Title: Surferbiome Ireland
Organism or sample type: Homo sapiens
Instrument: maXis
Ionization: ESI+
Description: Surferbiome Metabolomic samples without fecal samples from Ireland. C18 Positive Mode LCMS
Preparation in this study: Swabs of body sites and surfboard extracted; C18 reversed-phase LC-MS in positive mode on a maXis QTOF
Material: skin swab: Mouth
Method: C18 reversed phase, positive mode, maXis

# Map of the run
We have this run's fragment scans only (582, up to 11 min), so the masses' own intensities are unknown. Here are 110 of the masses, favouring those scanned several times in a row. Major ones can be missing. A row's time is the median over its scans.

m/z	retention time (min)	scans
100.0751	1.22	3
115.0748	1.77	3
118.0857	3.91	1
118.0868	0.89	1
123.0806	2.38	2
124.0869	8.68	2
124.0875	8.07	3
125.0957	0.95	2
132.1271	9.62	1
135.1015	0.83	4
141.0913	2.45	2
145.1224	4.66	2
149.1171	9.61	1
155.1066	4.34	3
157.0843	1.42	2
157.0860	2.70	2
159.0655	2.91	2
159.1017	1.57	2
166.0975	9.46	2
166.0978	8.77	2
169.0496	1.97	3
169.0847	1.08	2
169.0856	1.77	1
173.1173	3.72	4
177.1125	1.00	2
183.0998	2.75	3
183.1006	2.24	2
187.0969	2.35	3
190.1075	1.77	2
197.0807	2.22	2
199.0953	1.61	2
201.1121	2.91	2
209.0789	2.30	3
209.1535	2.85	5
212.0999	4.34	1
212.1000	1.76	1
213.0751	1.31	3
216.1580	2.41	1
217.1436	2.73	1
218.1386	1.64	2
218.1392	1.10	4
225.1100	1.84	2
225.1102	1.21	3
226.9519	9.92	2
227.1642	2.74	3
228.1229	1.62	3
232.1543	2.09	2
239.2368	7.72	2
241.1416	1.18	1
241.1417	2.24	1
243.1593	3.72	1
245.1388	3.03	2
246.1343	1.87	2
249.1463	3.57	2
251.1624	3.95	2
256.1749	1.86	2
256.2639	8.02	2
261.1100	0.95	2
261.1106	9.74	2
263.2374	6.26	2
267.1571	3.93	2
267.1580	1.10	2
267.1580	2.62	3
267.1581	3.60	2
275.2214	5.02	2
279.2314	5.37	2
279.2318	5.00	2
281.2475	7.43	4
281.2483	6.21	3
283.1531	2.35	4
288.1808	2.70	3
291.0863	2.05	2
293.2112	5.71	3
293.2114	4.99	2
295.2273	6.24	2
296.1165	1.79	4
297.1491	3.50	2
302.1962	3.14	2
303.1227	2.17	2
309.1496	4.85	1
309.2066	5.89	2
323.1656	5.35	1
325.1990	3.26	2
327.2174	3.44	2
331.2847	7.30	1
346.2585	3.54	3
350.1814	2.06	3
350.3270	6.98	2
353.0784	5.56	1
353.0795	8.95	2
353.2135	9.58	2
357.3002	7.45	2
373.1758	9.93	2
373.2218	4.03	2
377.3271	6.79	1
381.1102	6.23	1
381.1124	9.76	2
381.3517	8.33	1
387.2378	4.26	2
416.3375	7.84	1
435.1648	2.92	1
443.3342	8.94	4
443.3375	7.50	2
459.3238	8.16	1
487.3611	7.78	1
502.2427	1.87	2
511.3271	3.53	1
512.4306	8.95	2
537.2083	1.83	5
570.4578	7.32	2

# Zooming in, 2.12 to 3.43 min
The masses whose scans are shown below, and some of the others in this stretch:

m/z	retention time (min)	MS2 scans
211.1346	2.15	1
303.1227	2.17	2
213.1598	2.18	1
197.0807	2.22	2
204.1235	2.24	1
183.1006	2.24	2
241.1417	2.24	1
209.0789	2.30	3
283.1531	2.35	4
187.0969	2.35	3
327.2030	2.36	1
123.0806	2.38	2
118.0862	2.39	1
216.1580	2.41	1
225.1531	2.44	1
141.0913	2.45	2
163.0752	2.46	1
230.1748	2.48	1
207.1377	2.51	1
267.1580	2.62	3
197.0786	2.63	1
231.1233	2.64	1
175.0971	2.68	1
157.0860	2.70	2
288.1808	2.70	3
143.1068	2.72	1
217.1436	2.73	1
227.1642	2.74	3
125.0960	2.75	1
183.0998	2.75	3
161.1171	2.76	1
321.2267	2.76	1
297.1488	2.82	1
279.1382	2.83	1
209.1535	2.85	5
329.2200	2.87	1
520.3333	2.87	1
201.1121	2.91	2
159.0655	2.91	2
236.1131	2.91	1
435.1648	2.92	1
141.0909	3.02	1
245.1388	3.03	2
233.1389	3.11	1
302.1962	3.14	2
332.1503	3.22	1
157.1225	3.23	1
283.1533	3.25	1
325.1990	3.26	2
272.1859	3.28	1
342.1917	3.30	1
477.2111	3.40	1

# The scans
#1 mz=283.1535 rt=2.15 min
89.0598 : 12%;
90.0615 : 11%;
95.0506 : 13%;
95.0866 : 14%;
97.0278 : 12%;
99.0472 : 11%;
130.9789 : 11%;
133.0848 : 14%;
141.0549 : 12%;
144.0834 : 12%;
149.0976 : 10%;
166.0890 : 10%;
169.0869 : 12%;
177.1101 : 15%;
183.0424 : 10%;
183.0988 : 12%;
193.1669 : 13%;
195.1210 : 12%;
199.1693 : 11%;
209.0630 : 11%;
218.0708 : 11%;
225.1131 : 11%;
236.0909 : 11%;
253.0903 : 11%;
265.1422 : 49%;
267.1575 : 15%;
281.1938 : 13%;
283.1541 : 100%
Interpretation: Tentative composition C15H23O5+. This scan alone may not settle the call.

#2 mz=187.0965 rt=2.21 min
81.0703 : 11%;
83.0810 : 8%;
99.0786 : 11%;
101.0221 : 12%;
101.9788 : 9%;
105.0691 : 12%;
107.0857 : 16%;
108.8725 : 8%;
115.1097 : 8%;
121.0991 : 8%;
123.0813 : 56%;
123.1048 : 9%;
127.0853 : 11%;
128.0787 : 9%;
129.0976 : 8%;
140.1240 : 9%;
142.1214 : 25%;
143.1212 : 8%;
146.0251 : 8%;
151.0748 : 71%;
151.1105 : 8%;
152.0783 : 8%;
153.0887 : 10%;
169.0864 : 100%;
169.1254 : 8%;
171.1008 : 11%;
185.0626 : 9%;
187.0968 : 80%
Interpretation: Ion C9H15O4+, likely [M+H]+ of C9H14O4; structure open.
Fragment ions: 187.0968: C9H15O4+ (precursor); 169.0864: C9H13O3+ (H2O lost); 151.0748: C9H11O2+ (2 H2O lost); 123.0813: C8H11O+ (CH2O2 + H2O lost); 107.0857: C8H11+ (CH4O4 lost); 105.0691: C8H9+; 81.0703: C6H9+

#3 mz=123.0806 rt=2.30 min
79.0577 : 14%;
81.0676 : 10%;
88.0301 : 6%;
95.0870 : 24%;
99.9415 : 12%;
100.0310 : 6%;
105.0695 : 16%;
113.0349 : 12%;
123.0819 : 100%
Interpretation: Ion C8H11O+, likely [M+H]+ of C8H10O; structure open.

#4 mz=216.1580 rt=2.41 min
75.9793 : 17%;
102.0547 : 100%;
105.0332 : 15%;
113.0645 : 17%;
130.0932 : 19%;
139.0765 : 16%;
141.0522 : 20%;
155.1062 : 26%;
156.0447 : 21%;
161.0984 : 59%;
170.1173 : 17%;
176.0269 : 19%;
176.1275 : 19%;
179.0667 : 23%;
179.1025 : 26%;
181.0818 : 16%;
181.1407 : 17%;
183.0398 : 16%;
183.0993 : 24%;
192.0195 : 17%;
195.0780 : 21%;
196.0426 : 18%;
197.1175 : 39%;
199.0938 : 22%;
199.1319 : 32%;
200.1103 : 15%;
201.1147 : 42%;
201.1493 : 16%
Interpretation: Losses from the precursor: NH3 to 199.1319. By mass alone: 102.0547 C4H8NO2+.

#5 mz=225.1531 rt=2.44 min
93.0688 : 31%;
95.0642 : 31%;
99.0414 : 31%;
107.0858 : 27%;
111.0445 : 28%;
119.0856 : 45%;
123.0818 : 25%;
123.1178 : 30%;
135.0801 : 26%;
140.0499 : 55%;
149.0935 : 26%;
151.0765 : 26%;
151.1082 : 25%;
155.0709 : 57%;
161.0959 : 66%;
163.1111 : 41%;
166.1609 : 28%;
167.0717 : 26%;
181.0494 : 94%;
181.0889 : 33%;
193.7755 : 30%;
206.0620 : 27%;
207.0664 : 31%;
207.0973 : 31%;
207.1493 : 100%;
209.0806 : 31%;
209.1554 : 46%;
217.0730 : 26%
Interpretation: No confident match or formula.

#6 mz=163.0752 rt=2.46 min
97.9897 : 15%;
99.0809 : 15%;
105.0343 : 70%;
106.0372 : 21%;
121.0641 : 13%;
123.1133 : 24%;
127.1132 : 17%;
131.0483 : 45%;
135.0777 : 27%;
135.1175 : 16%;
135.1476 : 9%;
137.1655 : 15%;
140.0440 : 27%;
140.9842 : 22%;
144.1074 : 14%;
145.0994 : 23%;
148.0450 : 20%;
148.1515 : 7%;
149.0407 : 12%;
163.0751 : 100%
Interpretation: Ion C10H11O2+, likely [M+H]+ of C10H10O2; structure open.

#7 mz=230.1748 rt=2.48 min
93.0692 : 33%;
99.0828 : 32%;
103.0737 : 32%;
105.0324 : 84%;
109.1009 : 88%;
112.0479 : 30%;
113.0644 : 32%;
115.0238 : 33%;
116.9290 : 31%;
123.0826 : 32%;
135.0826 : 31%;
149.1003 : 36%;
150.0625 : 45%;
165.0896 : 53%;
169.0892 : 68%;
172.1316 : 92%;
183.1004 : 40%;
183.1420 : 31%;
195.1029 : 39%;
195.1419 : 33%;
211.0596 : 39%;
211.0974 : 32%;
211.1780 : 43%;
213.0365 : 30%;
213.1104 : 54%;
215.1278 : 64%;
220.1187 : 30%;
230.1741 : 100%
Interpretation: Tentative composition C12H24NO3+. Some main peaks are unassigned, so the spectrum may be mixed.

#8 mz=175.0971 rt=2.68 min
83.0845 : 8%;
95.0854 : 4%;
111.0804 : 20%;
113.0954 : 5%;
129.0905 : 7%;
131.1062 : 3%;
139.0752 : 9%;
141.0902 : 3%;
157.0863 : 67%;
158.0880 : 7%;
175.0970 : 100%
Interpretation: Ion formula C8H15O4+; adduct and structure open.
Fragment ions: 175.0970: C8H15O4+ (precursor); 157.0863: C8H13O3+ (H2O lost); 139.0752: C8H11O2+ (2 H2O lost); 131.1062: C7H15O2+ (CO2 lost); 129.0905: C7H13O2+ (CH2O2 lost); 113.0954: C7H13O+ (CH2O3 lost); 111.0804: C7H11O+ (CH2O2 + H2O lost); 95.0854: C7H11+ (CH4O4 lost); 83.0845: C6H11+ (C2H4O4 lost)

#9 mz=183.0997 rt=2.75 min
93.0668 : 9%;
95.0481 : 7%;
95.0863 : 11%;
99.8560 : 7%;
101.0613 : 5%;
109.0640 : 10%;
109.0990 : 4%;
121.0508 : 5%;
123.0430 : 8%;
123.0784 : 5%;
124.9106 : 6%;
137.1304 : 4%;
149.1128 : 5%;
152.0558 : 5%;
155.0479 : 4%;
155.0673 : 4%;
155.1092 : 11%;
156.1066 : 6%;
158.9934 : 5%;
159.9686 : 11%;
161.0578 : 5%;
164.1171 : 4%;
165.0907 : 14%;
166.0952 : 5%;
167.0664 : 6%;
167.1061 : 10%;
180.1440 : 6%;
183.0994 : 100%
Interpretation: Ion C8H16NaO3+, likely [M+Na]+ of C8H16O3; structure open.

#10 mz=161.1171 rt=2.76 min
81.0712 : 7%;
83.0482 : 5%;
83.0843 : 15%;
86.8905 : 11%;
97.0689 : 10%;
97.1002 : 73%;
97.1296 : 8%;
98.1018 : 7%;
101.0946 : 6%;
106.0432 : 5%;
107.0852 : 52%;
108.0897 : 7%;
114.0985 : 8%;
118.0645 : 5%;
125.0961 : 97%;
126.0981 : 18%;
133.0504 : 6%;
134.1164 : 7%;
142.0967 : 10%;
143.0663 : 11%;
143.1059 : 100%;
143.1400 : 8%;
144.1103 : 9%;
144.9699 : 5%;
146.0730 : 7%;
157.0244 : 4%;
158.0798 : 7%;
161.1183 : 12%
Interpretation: Appears at about the same time as scan 9, and the two masses fit one molecule, C8H16O3, as [M+Na]+ there and [M+H]+ here. That would make the ion C8H17O3+.
Fragment ions: 161.1183: C8H17O3+ (precursor); 143.1059: C8H15O2+ (H2O lost); 125.0961: C8H13O+ (2 H2O lost); 107.0852: C8H11+ (3 H2O lost); 97.1002: C7H13+ (CH2O2 + H2O lost); 83.0482: C5H7O+
Structure candidates for C8H16O3 [M+H]+, most likely first: 23% 3-Hydroxyoctanoic acid, CCCCCC(O)CC(=O)O; 16% 8-Hydroxyoctanoic acid, O=C(O)CCCCCCCO; 9% 7-Hydroxyoctanoic acid, CC(O)CCCCCC(=O)O; 52% none of these

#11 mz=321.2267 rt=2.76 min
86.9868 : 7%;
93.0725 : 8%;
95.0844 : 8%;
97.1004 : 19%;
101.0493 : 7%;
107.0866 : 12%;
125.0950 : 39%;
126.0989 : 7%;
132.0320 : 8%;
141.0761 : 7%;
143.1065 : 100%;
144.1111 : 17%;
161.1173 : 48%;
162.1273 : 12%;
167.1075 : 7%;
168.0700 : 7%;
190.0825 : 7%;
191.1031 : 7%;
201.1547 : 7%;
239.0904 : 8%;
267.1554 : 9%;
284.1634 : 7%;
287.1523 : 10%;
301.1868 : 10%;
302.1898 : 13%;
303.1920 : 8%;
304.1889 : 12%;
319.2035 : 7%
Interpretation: Elutes with scan 9, and the two masses fit one molecule, C8H16O3, as [M+Na]+ there and [2M+H]+ here. From this scan alone: By mass alone: 162.1273 C11H16N+, 141.0761 C5H9N4O+, 97.1004 C7H13+.

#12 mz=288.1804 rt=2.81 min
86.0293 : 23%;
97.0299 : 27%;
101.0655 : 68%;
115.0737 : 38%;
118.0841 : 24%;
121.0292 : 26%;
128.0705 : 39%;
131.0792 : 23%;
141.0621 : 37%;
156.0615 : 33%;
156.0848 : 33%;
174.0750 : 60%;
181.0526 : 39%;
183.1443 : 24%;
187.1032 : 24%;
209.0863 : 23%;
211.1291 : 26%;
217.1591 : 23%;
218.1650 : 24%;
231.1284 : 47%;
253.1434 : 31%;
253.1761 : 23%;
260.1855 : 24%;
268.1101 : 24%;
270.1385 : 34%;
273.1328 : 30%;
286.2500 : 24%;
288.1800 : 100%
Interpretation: Ion formula C14H26NO5+; adduct and structure open. This scan alone may not settle the call. Some main peaks are unassigned, so the spectrum may be mixed.

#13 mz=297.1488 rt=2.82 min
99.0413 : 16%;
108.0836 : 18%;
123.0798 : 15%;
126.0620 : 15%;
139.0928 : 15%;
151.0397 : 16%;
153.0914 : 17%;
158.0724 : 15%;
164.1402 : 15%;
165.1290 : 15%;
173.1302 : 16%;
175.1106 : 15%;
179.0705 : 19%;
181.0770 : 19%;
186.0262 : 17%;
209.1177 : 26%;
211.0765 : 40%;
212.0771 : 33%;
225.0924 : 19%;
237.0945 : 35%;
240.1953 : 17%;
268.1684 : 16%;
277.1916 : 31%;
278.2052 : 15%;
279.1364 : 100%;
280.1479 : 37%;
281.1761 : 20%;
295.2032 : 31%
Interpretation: Ion C19H21O3+, likely [M+H]+ of C19H20O3; structure open.

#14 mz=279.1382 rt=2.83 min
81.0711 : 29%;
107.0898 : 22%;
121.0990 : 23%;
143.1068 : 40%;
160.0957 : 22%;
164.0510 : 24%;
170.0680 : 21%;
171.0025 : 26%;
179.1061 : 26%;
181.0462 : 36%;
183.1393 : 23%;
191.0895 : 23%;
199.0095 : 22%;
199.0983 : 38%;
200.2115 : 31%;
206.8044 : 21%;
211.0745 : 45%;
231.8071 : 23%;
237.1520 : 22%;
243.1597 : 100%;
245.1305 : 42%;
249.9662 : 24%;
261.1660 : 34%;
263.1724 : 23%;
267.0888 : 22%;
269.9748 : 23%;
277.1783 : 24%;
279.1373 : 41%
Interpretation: Tentative composition C19H19O2+. This scan alone may not settle the call. Some main peaks are unassigned, so the spectrum may be mixed.

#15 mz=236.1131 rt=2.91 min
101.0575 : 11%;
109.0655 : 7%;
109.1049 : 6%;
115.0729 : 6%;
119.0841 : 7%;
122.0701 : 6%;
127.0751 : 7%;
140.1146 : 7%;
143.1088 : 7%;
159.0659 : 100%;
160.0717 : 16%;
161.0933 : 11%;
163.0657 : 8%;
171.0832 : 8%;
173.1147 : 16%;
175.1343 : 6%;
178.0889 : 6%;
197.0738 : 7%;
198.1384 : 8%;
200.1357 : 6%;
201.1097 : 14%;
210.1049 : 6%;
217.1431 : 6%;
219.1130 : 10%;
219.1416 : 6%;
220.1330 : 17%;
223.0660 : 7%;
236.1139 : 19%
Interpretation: Tentative composition C9H18NO6+.
Fragment ions: 236.1139: C9H18NO6+ (precursor); 159.0659: C7H11O4+ (C2H7NO2 lost); 127.0751: C7H11O2+; 109.0655: C7H9O+
Structure candidates for C9H14O6 [M+NH4]+, most likely first: 32% triacetin, CC(=O)OCC(COC(C)=O)OC(C)=O; 6% dimethyl 3-acetyloxypentanedioate, COC(=O)CC(CC(=O)OC)OC(C)=O; 62% none of these

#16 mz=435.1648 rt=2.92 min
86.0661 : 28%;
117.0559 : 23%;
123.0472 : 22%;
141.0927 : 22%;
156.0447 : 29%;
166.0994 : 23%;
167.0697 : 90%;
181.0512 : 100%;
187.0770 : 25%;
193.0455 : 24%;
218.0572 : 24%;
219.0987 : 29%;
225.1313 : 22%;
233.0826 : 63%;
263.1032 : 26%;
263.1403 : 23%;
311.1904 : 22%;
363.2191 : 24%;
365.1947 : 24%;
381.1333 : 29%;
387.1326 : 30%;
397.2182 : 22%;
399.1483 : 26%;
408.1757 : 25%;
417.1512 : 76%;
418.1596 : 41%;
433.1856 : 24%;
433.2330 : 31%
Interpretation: Tentative composition C22H27O9+. This scan alone may not settle the call. Some main peaks are unassigned, so the spectrum may be mixed.

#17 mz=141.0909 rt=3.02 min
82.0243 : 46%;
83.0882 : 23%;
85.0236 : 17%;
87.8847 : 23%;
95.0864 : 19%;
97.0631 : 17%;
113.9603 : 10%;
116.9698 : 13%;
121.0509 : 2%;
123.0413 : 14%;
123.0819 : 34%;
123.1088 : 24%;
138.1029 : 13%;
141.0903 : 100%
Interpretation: Tentative composition C8H13O2+.

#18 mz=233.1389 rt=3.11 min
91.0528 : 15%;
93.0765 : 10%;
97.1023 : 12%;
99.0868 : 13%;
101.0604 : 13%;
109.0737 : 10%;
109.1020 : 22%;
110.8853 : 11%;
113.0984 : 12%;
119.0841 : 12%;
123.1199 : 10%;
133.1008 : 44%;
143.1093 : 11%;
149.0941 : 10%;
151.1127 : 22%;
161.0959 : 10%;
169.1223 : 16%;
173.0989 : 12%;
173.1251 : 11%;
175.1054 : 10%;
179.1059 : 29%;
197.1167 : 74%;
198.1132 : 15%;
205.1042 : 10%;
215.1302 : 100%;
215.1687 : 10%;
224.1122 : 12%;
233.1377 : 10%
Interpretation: Ion C11H21O5+, likely [M+H]+ of C11H20O5; structure open.

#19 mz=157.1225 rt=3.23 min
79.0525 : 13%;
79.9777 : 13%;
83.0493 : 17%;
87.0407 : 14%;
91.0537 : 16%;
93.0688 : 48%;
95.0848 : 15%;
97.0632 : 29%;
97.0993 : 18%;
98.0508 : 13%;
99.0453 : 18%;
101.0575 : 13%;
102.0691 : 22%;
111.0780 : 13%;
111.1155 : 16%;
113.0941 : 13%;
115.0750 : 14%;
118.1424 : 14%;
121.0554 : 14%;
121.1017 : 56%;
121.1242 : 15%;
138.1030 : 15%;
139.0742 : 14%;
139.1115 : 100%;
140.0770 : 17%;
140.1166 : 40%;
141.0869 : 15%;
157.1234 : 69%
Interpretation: Ion formula C9H17O2+; adduct and structure open. This scan alone may not settle the call.

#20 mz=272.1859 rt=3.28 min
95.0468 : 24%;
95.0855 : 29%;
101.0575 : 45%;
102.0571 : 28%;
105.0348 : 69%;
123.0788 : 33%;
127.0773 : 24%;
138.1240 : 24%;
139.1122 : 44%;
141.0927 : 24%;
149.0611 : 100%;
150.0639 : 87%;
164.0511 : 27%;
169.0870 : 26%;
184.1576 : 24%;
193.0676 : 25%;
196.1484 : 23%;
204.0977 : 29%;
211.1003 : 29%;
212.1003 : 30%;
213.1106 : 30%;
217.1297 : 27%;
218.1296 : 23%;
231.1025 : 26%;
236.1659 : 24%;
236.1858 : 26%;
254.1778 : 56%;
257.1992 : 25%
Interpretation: By mass alone: 139.1122 C9H15O+, 95.0855 C7H11+.

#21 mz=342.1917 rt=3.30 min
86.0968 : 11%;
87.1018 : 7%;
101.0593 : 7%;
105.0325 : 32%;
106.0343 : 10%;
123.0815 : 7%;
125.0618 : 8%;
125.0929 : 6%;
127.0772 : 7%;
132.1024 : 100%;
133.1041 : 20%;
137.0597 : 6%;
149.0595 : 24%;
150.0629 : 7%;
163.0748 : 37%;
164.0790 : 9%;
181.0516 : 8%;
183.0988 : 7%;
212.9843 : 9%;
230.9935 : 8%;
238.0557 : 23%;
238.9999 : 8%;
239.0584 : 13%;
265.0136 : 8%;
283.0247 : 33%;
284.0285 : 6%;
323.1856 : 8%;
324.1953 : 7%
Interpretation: Tentative composition C17H28NO6+.
Fragment ions: 163.0748: C10H11O2+; 149.0595: C9H9O2+; 137.0597: C8H9O2+; 132.1024: C6H14NO2+; 123.0815: C8H11O+; 105.0325: C7H5O+; 101.0593: C5H9O2+; 86.0968: C5H12N+

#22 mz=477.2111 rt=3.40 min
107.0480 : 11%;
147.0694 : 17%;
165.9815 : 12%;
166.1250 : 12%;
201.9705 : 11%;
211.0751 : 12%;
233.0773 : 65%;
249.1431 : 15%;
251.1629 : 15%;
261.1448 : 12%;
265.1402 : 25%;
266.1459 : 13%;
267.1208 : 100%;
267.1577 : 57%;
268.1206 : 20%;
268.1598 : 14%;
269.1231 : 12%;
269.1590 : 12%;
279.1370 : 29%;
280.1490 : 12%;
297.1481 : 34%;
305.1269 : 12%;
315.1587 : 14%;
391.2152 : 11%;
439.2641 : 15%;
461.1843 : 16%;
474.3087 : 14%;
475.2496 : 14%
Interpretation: Tentative composition C25H33O9+. This scan alone may not settle the call.

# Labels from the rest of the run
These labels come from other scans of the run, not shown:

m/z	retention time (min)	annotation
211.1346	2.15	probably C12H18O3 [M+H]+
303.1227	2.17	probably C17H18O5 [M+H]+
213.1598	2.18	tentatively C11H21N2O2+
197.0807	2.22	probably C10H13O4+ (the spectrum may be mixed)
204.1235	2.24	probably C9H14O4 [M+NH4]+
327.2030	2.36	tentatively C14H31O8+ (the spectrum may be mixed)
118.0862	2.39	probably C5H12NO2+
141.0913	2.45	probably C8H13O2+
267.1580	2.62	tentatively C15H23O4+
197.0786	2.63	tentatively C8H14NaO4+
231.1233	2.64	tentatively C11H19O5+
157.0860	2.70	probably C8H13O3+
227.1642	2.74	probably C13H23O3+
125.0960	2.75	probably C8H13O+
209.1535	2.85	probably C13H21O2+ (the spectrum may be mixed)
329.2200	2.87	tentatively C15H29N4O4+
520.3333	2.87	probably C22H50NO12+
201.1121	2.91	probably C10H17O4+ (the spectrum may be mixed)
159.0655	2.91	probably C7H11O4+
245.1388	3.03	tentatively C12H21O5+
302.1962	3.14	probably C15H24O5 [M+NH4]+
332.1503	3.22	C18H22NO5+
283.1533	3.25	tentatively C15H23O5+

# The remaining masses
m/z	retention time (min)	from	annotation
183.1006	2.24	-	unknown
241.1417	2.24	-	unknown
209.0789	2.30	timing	probably [M+Na]+ of the molecule that gives 187.0969 (C9H14O4)
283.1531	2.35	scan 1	tentatively C15H23O5+
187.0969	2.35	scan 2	probably C9H14O4 [M+H]+
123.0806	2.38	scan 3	probably C8H10O [M+H]+
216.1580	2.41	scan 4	unknown
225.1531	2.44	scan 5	unknown
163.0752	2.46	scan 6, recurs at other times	probably C10H10O2 [M+H]+ (perhaps background, or a peak's tail)
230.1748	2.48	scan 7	tentatively C12H24NO3+ (the spectrum may be mixed)
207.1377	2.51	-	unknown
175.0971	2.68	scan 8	C8H15O4+
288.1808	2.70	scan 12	probably C14H26NO5+ (the spectrum may be mixed)
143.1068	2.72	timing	probably [M+H-H2O]+ of the molecule that gives 161.1171 (C8H16O3)
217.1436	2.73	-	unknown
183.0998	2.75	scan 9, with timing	probably [M+Na]+ of the molecule that gives 161.1171 (C8H16O3)
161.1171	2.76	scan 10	probably C8H16O3 [M+H]+
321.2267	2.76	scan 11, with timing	probably [2M+H]+ of the molecule that gives 161.1171 (C8H16O3)
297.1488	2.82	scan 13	probably C19H20O3 [M+H]+
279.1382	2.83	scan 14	tentatively C19H19O2+ (the spectrum may be mixed)
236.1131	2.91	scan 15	tentatively C9H18NO6+
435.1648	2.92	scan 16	tentatively C22H27O9+ (the spectrum may be mixed)
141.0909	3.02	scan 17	tentatively C8H13O2+
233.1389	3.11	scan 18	probably C11H20O5 [M+H]+
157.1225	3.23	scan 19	probably C9H17O2+
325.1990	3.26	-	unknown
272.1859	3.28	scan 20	unknown
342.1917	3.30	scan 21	tentatively C17H28NO6+
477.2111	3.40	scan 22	tentatively C25H33O9+

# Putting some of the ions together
- At 2.35 min, 2 masses probably come from one molecule, C9H14O4: 187.0969 [M+H]+ and 209.0789 [M+Na]+.
- At 2.76 min, 4 masses probably come from one molecule, C8H16O3: 161.1171 [M+H]+, 183.0998 [M+Na]+, 143.1068 [M+H-H2O]+ and 321.2267 [2M+H]+.